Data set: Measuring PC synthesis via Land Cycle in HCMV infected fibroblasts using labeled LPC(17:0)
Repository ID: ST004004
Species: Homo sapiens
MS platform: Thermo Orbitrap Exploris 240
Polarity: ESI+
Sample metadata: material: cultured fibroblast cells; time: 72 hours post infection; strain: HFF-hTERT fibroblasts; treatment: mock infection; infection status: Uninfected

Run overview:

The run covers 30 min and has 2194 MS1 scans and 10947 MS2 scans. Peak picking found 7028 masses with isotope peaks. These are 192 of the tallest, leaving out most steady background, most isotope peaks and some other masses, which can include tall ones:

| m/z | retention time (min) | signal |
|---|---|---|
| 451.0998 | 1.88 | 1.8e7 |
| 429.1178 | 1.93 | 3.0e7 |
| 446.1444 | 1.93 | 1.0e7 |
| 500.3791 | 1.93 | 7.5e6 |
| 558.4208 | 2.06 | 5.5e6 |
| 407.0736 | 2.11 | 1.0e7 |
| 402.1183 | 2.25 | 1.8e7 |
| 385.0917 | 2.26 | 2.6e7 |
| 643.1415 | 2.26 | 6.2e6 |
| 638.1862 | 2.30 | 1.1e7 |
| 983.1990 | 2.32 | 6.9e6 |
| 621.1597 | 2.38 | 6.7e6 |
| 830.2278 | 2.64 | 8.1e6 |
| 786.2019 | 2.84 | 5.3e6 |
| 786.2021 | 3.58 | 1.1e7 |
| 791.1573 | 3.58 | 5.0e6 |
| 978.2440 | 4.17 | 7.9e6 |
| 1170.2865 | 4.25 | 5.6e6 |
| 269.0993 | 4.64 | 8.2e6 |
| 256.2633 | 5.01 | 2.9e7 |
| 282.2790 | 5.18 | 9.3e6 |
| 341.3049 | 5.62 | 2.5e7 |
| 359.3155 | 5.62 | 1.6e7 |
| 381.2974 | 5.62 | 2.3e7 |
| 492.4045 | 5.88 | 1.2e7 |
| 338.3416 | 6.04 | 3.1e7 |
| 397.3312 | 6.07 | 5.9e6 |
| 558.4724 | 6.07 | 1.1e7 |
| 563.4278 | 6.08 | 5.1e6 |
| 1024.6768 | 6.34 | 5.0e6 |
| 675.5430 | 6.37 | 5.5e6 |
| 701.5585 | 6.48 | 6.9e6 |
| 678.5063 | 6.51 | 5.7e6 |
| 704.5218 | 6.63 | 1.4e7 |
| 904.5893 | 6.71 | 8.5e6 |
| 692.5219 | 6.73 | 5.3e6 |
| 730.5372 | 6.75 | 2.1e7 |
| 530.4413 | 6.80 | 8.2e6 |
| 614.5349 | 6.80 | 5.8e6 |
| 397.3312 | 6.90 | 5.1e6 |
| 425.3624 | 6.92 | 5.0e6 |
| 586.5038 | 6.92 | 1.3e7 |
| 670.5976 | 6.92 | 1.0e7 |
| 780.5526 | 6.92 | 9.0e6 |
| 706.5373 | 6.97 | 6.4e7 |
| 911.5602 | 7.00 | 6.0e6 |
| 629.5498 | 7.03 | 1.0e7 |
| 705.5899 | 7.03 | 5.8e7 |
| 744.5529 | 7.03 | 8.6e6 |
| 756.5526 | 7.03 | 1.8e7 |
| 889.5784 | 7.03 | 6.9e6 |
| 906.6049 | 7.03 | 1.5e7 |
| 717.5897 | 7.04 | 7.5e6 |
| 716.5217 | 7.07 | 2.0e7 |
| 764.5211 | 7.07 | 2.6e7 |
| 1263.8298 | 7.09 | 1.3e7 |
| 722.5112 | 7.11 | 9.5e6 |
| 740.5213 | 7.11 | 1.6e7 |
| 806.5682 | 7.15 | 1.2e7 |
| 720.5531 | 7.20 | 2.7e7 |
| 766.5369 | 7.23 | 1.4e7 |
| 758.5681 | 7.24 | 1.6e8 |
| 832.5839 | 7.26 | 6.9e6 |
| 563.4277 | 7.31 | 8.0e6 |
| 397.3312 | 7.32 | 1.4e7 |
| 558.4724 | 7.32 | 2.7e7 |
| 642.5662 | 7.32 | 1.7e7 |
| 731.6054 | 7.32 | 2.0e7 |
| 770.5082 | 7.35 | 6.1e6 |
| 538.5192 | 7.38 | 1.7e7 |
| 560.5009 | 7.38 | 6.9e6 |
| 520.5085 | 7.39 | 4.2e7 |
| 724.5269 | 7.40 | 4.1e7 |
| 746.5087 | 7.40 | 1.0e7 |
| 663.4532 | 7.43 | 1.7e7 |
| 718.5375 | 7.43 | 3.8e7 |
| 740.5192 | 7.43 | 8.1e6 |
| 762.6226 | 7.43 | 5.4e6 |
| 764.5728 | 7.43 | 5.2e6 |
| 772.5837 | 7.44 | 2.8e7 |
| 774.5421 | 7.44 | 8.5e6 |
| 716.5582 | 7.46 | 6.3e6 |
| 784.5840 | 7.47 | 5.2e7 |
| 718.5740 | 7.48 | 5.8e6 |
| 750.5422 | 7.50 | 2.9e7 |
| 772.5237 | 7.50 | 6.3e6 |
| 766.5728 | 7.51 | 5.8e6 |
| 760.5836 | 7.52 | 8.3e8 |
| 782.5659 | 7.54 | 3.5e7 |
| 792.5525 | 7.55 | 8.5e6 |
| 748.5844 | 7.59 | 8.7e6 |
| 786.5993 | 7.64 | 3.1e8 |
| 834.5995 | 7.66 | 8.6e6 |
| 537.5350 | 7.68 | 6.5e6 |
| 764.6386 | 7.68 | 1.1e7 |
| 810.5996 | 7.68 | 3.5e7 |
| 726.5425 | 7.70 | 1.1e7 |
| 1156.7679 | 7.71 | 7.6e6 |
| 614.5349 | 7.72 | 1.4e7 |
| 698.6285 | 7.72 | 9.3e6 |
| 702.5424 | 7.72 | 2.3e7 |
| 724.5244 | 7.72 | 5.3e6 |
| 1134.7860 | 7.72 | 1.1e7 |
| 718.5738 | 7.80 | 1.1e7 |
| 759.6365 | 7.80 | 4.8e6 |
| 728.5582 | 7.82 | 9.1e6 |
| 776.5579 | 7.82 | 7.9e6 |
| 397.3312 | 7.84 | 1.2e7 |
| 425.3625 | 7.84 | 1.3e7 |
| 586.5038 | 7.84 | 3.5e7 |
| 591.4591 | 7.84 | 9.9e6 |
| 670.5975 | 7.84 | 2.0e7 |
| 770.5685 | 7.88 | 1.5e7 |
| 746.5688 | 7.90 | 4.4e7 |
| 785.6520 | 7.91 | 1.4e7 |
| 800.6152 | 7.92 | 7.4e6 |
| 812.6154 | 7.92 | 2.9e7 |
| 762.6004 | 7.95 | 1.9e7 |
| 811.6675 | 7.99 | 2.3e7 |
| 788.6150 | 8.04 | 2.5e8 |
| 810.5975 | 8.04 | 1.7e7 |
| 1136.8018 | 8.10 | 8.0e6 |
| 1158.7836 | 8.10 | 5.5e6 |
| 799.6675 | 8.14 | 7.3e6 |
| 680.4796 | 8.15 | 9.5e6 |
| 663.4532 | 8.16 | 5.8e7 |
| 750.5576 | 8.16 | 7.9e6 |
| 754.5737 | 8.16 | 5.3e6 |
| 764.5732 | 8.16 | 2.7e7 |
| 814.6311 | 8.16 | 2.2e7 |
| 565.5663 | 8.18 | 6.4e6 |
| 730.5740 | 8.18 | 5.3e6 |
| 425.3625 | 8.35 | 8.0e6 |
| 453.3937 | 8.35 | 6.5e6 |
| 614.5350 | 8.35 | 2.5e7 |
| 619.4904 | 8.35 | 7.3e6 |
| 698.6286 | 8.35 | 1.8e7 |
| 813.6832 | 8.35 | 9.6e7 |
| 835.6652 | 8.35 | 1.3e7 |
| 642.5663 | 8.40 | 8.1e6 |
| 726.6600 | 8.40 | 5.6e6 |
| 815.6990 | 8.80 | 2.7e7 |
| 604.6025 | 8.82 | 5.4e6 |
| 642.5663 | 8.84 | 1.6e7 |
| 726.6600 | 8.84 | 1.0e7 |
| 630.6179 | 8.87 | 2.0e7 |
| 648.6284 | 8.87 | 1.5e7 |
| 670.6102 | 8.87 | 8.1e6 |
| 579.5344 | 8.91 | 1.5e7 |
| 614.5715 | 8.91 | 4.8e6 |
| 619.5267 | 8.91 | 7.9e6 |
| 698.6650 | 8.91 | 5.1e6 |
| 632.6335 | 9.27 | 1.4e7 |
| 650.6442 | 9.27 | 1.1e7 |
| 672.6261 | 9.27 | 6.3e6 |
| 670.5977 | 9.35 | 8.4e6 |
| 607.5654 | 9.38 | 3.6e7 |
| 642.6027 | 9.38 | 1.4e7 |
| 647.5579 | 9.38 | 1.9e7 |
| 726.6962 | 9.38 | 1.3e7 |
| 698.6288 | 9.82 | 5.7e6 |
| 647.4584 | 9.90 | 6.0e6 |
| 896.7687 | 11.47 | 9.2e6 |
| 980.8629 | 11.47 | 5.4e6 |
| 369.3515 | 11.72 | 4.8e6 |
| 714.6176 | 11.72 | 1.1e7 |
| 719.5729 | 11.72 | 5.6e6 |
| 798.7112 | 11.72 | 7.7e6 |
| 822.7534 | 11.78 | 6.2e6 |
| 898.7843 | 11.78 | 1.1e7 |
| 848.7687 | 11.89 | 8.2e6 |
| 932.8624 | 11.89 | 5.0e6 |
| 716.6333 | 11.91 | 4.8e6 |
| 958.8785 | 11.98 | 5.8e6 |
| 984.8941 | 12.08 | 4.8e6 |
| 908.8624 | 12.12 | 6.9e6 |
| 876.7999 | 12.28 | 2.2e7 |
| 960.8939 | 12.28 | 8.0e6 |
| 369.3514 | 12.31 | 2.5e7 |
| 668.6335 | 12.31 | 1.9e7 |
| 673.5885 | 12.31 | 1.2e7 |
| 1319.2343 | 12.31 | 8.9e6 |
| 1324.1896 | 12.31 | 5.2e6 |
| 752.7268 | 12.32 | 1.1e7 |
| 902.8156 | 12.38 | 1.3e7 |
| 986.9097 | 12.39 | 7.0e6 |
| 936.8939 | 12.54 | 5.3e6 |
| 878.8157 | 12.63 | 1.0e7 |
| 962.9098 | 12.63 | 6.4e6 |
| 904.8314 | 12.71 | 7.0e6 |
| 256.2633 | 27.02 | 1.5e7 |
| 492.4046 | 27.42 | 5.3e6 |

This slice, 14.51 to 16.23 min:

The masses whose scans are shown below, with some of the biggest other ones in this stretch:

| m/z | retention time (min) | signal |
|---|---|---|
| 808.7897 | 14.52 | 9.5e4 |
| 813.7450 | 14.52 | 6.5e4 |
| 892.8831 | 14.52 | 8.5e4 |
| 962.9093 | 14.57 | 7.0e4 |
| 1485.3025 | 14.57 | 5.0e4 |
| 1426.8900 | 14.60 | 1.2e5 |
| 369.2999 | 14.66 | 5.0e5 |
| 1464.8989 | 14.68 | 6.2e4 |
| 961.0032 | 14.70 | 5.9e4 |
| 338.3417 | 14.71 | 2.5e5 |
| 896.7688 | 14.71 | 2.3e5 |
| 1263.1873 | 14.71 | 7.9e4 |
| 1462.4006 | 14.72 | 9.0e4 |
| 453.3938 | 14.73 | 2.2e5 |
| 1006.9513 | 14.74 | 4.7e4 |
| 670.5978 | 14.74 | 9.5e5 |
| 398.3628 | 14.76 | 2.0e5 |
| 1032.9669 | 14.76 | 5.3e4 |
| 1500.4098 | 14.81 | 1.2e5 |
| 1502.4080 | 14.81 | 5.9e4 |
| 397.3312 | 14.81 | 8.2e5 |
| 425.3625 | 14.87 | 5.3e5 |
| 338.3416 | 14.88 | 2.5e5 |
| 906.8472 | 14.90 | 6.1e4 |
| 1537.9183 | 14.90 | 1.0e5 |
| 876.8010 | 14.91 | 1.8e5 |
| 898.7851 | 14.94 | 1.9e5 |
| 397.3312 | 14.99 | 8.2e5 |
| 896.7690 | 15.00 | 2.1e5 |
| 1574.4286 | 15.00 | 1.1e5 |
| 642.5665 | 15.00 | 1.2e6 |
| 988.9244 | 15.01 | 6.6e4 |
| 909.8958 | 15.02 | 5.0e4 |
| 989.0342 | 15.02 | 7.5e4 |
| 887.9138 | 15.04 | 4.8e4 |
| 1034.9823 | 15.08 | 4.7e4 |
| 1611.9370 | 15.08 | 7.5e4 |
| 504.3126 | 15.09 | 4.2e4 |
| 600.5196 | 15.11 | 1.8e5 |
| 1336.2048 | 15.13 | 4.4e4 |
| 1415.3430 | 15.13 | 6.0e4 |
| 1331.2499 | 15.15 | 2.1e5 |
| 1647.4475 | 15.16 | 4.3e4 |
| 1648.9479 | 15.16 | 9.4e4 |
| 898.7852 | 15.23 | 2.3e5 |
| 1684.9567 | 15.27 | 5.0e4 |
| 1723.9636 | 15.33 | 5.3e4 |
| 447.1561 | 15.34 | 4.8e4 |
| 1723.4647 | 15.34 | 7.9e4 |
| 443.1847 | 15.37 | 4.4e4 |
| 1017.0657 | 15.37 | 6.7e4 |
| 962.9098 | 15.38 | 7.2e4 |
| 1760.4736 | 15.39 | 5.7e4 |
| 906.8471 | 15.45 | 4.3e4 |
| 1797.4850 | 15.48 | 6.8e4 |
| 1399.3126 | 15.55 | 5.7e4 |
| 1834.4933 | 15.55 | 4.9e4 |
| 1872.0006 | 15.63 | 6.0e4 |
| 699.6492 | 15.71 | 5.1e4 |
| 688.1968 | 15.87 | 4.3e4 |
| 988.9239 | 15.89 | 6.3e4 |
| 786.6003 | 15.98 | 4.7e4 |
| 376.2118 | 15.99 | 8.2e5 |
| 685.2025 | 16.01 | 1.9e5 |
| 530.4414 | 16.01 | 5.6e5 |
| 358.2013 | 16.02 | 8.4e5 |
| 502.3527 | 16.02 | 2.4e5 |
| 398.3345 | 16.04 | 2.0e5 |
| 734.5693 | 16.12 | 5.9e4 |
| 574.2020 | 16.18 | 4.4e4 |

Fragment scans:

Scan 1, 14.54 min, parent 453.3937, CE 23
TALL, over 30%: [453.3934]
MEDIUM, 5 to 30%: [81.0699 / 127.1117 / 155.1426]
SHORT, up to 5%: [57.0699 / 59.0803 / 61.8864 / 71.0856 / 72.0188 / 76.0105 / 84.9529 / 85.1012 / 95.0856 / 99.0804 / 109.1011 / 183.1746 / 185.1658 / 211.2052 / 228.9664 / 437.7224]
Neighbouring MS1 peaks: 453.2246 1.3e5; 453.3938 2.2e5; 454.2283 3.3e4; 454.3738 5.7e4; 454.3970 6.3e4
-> Composition C28H53O4+; not identified further. May be an in-source fragment. (p = 0.94).
Fragment ions: 57.0699: C4H9+ | 71.0856: C5H11+ | 81.0699: C6H9+ | 85.1012: C6H13+ | 95.0856: C7H11+ | 99.0804: C6H11O+ | 109.1011: C8H13+ | 127.1117: C8H15O+ | 155.1426: C10H19O+ | 183.1746: C12H23O+ | 211.2052: C14H27O+ | 453.3934: C28H53O4+ (precursor)

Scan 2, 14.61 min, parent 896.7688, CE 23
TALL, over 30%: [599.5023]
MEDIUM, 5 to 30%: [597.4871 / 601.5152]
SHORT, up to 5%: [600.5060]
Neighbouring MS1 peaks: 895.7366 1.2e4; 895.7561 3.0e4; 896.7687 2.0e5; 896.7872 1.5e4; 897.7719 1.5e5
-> Lipid: TG 54:6 (C57H98O6, [M+NH4]+).
Fragment ions: 597.4871: C39H65O4+ | 599.5023: C39H67O4+

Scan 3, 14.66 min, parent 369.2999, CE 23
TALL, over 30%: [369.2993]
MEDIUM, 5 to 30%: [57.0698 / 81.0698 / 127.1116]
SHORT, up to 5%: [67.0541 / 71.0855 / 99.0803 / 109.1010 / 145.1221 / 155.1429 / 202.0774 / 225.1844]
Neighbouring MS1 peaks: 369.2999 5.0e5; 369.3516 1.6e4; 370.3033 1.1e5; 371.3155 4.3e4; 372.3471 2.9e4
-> Composition C22H41O4+; not identified further. (p = 1.00). Class: Fatty Acyls. May be an in-source fragment.
Fragment ions: 57.0698: C4H9+ | 67.0541: C5H7+ | 71.0855: C5H11+ | 81.0698: C6H9+ | 99.0803: C6H11O+ | 109.1010: C8H13+ | 127.1116: C8H15O+ | 145.1221: C8H17O2+ | 155.1429: C10H19O+ | 225.1844: C14H25O2+ | 369.2993: C22H41O4+ (precursor)

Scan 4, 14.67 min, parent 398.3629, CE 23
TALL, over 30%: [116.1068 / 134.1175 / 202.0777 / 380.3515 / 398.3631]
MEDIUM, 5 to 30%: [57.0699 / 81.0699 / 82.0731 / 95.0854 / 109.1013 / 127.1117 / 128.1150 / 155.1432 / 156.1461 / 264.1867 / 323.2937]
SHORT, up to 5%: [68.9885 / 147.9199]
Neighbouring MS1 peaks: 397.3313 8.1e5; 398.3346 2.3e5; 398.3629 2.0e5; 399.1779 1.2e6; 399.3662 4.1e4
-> Likely formula C24H47NO3 ([M+H]+, ion C24H48NO3+). (p = 0.96).
Fragment ions: 57.0699: C4H9+ | 81.0699: C6H9+ | 95.0854: C7H11+ | 109.1013: C8H13+ | 116.1068: C6H14NO+ | 127.1117: C8H15O+ | 134.1175: C6H16NO2+ | 155.1432: C10H19O+ | 323.2937: C21H39O2+ loss of C3H9NO | 380.3515: C24H46NO2+ loss of H2O | 398.3631: C24H48NO3+ (precursor)
Ranked candidates for C24H47NO3 [M+H]+: N,N-bis(3-hydroxypropyl)octadec-9-enamide, CCCCCCCCC=CCCCCCCCC(=O)N(CCCO)CCCO 24% | other 76%

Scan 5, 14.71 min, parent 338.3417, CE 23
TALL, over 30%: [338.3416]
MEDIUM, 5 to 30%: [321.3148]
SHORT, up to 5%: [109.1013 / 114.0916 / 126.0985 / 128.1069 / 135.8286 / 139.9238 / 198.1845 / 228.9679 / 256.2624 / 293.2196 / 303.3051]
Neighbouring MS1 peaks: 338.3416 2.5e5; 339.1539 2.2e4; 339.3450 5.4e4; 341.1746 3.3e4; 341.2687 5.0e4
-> Composition C22H44NO+; not identified further. (p = 0.95).
Fragment ions: 109.1013: C8H13+ | 114.0916: C6H12NO+ | 128.1069: C7H14NO+ | 198.1845: C12H24NO+ | 303.3051: C22H39+ loss of H2O + NH3 | 321.3148: C22H41O+ loss of NH3 | 338.3416: C22H44NO+ (precursor)

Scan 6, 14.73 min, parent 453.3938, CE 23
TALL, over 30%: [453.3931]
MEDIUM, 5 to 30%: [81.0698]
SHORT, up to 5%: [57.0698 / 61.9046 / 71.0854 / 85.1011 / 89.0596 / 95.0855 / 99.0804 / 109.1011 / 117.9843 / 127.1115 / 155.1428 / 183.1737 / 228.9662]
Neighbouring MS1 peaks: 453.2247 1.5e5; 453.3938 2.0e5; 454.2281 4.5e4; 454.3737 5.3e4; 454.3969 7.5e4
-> Composition C28H53O4+; not identified further. May be an in-source fragment. (p = 0.94).
Fragment ions: 57.0698: C4H9+ | 71.0854: C5H11+ | 81.0698: C6H9+ | 85.1011: C6H13+ | 95.0855: C7H11+ | 99.0804: C6H11O+ | 109.1011: C8H13+ | 127.1115: C8H15O+ | 155.1428: C10H19O+ | 183.1737: C12H23O+ | 453.3931: C28H53O4+ (precursor)

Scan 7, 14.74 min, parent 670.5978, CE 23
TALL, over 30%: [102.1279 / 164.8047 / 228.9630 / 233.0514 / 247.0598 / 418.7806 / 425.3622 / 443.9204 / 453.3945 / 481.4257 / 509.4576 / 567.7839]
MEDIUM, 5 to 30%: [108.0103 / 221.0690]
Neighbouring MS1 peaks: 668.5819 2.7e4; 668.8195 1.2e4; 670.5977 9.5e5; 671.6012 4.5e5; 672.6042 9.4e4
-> Composition C40H80NO6+; not identified further. (p = 0.99).
Fragment ions: 425.3622: C26H49O4+ | 453.3945: C28H53O4+ | 481.4257: C30H57O4+ | 509.4576: C32H61O4+

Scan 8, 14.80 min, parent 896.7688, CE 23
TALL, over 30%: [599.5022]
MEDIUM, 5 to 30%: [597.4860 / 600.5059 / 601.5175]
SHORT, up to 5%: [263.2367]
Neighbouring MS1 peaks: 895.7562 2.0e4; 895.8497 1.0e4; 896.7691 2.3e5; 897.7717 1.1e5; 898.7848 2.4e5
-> Lipid: TG 54:6 (C57H98O6, [M+NH4]+).
Fragment ions: 263.2367: C18H31O+ | 597.4860: C39H65O4+ | 599.5022: C39H67O4+ | 601.5175: C39H69O4+

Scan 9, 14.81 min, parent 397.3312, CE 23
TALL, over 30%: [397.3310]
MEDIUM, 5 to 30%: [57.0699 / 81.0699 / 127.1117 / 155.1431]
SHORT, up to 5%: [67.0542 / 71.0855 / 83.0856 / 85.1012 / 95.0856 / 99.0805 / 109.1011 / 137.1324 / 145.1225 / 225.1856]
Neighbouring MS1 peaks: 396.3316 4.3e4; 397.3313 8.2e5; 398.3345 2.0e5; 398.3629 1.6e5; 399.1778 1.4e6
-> Composition C24H45O4+; not identified further. May be an in-source fragment. (p = 0.99).
Fragment ions: 57.0699: C4H9+ | 67.0542: C5H7+ | 71.0855: C5H11+ | 81.0699: C6H9+ | 83.0856: C6H11+ | 85.1012: C6H13+ | 95.0856: C7H11+ | 99.0805: C6H11O+ | 109.1011: C8H13+ | 127.1117: C8H15O+ | 137.1324: C10H17+ | 145.1225: C8H17O2+ | 155.1431: C10H19O+ | 225.1856: C14H25O2+ | 397.3310: C24H45O4+ (precursor)

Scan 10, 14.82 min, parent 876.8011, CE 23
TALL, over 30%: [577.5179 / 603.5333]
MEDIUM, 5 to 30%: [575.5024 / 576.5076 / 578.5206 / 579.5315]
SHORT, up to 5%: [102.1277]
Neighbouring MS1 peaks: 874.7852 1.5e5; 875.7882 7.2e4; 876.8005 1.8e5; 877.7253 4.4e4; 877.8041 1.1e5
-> [M+NH4]+ of TG 52:2, C55H102O6 (rule-based lipid annotation). Sum composition; the individual chains are not resolved.
Fragment ions: 102.1277: C6H16N+ | 575.5024: C37H67O4+ | 577.5179: C37H69O4+ | 603.5333: C39H71O4+

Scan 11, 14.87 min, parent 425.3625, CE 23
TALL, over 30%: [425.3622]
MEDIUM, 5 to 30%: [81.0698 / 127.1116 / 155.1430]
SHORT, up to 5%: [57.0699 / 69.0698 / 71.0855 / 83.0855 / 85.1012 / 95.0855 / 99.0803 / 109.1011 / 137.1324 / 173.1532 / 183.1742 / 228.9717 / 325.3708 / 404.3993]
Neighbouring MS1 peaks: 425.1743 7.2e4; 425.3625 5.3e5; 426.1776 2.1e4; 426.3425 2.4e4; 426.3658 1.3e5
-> Composition C26H49O4+; not identified further. May be an in-source fragment. (p = 1.00).
Fragment ions: 57.0699: C4H9+ | 69.0698: C5H9+ | 71.0855: C5H11+ | 81.0698: C6H9+ | 83.0855: C6H11+ | 85.1012: C6H13+ | 95.0855: C7H11+ | 99.0803: C6H11O+ | 109.1011: C8H13+ | 127.1116: C8H15O+ | 137.1324: C10H17+ | 155.1430: C10H19O+ | 173.1532: C10H21O2+ | 183.1742: C12H23O+ | 425.3622: C26H49O4+ (precursor)

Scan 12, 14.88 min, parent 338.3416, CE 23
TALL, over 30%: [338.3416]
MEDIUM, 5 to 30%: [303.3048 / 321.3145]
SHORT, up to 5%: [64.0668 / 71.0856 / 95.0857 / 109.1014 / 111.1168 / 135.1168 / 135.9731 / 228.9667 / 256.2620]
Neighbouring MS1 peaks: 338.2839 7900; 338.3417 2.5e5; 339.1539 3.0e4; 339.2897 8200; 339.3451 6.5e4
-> Composition C22H44NO+; not identified further. (p = 1.00).
Fragment ions: 71.0856: C5H11+ | 95.0857: C7H11+ | 109.1014: C8H13+ | 111.1168: C8H15+ | 135.1168: C10H15+ | 303.3048: C22H39+ loss of H2O + NH3 | 321.3145: C22H41O+ loss of NH3 | 338.3416: C22H44NO+ (precursor)

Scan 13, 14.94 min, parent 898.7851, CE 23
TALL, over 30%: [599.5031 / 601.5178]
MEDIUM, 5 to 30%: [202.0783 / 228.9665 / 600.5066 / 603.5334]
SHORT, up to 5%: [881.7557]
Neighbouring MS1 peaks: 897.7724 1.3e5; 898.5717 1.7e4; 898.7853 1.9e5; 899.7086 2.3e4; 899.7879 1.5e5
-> Level 3: TG 54:5 | C57H100O6 | [M+NH4]+.
Fragment ions: 202.0783: C16H10+• | 599.5031: C39H67O4+ | 601.5178: C39H69O4+ | 603.5334: C39H71O4+

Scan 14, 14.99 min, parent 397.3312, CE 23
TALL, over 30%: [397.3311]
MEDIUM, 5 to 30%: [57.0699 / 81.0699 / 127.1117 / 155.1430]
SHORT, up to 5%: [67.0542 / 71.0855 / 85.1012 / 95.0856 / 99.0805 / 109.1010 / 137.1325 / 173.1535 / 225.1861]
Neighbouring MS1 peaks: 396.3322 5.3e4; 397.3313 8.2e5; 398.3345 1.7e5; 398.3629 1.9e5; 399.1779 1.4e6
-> Composition C24H45O4+; not identified further. (p = 0.99). Class: Fatty Acyls. May be an in-source fragment.
Fragment ions: 57.0699: C4H9+ | 67.0542: C5H7+ | 71.0855: C5H11+ | 81.0699: C6H9+ | 85.1012: C6H13+ | 95.0856: C7H11+ | 99.0805: C6H11O+ | 109.1010: C8H13+ | 127.1117: C8H15O+ | 137.1325: C10H17+ | 155.1430: C10H19O+ | 173.1535: C10H21O2+ | 397.3311: C24H45O4+ (precursor)

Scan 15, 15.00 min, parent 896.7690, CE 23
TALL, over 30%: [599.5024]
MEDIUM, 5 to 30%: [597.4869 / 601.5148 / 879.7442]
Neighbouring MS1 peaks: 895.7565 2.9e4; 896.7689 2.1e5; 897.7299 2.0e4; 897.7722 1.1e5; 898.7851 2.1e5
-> [M+NH4]+ of TG 54:6, C57H98O6 (rule-based lipid annotation).
Fragment ions: 597.4869: C39H65O4+ | 599.5024: C39H67O4+ | 879.7442: C57H99O6+ loss of NH3

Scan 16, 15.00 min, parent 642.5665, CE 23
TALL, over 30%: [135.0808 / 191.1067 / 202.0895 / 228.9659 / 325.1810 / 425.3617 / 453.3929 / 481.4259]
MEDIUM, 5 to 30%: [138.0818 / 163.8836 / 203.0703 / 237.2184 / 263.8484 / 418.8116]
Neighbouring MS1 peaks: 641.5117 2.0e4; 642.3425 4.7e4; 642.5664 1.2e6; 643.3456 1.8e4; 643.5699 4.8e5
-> Tentative composition C38H76NO6+.
Fragment ions: 135.0808: C9H11O+ | 191.1067: C12H15O2+ | 425.3617: C26H49O4+ | 453.3929: C28H53O4+ | 481.4259: C30H57O4+

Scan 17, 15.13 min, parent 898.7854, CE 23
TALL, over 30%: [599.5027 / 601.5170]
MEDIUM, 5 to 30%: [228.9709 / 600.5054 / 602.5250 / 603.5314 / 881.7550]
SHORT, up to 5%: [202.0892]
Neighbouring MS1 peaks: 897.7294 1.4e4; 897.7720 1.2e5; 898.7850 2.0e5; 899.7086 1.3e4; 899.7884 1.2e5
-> Likely formula C57H100O6 ([M+NH4]+, ion C57H104NO6+). (p = 0.96).
Fragment ions: 599.5027: C39H67O4+ | 601.5170: C39H69O4+

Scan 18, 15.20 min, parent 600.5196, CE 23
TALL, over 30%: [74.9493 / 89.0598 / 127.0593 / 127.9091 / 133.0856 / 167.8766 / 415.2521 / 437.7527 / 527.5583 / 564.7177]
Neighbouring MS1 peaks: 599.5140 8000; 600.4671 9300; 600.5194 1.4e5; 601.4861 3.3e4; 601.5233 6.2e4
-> Tentative composition C35H70NO6+. The call may need more than this one scan. Some main peaks are unassigned, so the spectrum may be mixed.

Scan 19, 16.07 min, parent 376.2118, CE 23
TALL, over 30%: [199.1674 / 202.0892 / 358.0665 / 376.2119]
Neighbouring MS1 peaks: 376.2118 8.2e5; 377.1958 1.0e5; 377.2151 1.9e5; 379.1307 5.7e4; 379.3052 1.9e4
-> Tentative composition C21H30NO5+. This scan alone may not settle the call.

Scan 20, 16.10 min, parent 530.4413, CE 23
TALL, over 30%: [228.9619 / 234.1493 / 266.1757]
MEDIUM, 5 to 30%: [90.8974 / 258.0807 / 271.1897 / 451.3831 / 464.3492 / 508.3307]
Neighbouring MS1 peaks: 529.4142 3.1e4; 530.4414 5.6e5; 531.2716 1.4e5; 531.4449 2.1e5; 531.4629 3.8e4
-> Tentative composition C30H60NO6+. This scan alone may not settle the call.

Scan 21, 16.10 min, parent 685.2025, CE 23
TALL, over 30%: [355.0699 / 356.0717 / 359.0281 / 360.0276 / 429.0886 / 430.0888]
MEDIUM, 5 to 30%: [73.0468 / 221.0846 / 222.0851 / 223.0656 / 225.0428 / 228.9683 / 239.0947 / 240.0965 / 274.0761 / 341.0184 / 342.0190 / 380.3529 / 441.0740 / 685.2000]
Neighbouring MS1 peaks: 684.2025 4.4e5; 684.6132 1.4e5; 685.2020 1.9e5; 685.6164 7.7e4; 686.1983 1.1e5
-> Likely siloxane background ion. (p = 0.95) The spectrum may be mixed.

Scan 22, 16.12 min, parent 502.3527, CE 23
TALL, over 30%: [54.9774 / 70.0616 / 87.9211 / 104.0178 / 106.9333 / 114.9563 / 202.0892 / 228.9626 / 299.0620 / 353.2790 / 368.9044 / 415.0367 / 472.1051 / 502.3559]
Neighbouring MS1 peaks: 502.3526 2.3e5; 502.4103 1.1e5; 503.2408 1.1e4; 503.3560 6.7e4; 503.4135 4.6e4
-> Likely siloxane background ion. This scan alone may not settle the call. (p = 0.93)

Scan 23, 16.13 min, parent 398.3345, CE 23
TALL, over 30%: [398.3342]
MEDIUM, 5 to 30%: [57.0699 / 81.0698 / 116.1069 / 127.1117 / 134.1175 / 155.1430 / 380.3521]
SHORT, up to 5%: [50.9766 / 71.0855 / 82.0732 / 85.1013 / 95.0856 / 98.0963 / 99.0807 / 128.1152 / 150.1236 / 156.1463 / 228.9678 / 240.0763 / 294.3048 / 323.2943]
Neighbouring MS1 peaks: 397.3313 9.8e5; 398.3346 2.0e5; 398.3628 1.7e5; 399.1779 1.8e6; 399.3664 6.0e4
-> Composition C24H45O4+; not identified further. What was isolated is the M+1 isotope of that ion.

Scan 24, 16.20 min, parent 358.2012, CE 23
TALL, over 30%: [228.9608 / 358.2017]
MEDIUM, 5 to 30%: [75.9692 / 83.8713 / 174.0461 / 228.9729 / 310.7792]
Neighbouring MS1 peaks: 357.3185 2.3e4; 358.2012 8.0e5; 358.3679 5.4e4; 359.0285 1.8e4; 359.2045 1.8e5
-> Tentative composition C21H28NO4+. This scan alone may not settle the call.

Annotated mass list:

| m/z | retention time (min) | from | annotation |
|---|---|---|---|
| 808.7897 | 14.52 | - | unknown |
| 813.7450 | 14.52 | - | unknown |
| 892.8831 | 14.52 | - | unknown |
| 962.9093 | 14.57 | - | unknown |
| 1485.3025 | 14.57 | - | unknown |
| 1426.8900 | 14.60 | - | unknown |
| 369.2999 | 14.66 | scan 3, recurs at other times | C22H41O4+ (perhaps background, or a peak's tail) |
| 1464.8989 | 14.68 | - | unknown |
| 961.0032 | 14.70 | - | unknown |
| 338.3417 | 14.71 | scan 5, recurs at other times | C22H44NO+ (perhaps background, or a peak's tail) |
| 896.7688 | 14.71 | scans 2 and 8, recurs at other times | TG 54:6, C57H98O6 [M+NH4]+ (perhaps background, or a peak's tail) |
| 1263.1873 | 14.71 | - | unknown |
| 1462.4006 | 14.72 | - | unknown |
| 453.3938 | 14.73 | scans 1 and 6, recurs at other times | C28H53O4+ (perhaps background, or a peak's tail) |
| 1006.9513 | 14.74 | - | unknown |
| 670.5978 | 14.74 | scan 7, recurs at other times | C40H80NO6+ (perhaps background, or a peak's tail) |
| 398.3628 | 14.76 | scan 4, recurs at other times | probably C24H47NO3 [M+H]+ (perhaps background, or a peak's tail) |
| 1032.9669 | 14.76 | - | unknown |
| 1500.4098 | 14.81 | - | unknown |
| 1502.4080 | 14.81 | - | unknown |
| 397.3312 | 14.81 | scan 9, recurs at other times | C24H45O4+ (perhaps background, or a peak's tail) |
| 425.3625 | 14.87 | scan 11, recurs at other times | C26H49O4+ (perhaps background, or a peak's tail) |
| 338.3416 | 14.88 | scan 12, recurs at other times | C22H44NO+ (perhaps background, or a peak's tail) |
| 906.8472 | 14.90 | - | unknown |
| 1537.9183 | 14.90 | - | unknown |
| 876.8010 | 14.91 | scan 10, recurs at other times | TG 52:2, C55H102O6 [M+NH4]+ (perhaps background, or a peak's tail) |
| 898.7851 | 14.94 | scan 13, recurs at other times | TG 54:5, C57H100O6 [M+NH4]+ (perhaps background, or a peak's tail) |
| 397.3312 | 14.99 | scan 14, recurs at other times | C24H45O4+ (perhaps background, or a peak's tail) |
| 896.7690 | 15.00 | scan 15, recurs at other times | TG 54:6, C57H98O6 [M+NH4]+ (perhaps background, or a peak's tail) |
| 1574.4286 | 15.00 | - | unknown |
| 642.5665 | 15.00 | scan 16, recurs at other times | tentatively C38H76NO6+ (perhaps background, or a peak's tail) |
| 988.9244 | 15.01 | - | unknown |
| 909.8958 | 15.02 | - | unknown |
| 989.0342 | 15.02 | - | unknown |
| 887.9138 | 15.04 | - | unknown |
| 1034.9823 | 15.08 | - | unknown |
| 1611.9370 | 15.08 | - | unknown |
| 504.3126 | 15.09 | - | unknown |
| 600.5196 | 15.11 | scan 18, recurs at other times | tentatively C35H70NO6+ (the spectrum may be mixed) (perhaps background, or a peak's tail) |
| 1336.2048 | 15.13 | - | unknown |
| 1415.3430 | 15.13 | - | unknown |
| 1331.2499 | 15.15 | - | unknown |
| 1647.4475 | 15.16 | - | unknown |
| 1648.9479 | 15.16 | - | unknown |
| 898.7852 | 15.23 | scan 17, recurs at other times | probably C57H100O6 [M+NH4]+ (perhaps background, or a peak's tail) |
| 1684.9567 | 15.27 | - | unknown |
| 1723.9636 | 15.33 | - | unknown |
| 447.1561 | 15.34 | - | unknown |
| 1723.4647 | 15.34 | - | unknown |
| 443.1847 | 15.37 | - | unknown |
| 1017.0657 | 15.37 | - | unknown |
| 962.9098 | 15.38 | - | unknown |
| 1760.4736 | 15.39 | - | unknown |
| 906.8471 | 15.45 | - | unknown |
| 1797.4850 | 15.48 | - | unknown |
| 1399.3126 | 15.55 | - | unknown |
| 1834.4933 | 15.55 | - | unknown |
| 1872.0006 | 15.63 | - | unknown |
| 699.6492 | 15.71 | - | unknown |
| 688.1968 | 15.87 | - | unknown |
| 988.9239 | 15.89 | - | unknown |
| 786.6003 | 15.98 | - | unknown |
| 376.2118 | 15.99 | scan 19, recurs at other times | tentatively C21H30NO5+ (perhaps background, or a peak's tail) |
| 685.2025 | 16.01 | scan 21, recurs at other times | probably a siloxane background ion (perhaps background, or a peak's tail) |
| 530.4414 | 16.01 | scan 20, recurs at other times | tentatively C30H60NO6+ (perhaps background, or a peak's tail) |
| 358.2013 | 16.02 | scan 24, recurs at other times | tentatively C21H28NO4+ (perhaps background, or a peak's tail) |
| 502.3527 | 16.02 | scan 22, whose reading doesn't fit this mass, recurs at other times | unknown (perhaps background, or a peak's tail) |
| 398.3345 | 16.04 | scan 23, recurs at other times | perhaps an isotope peak of C24H45O4+ (perhaps background, or a peak's tail) |
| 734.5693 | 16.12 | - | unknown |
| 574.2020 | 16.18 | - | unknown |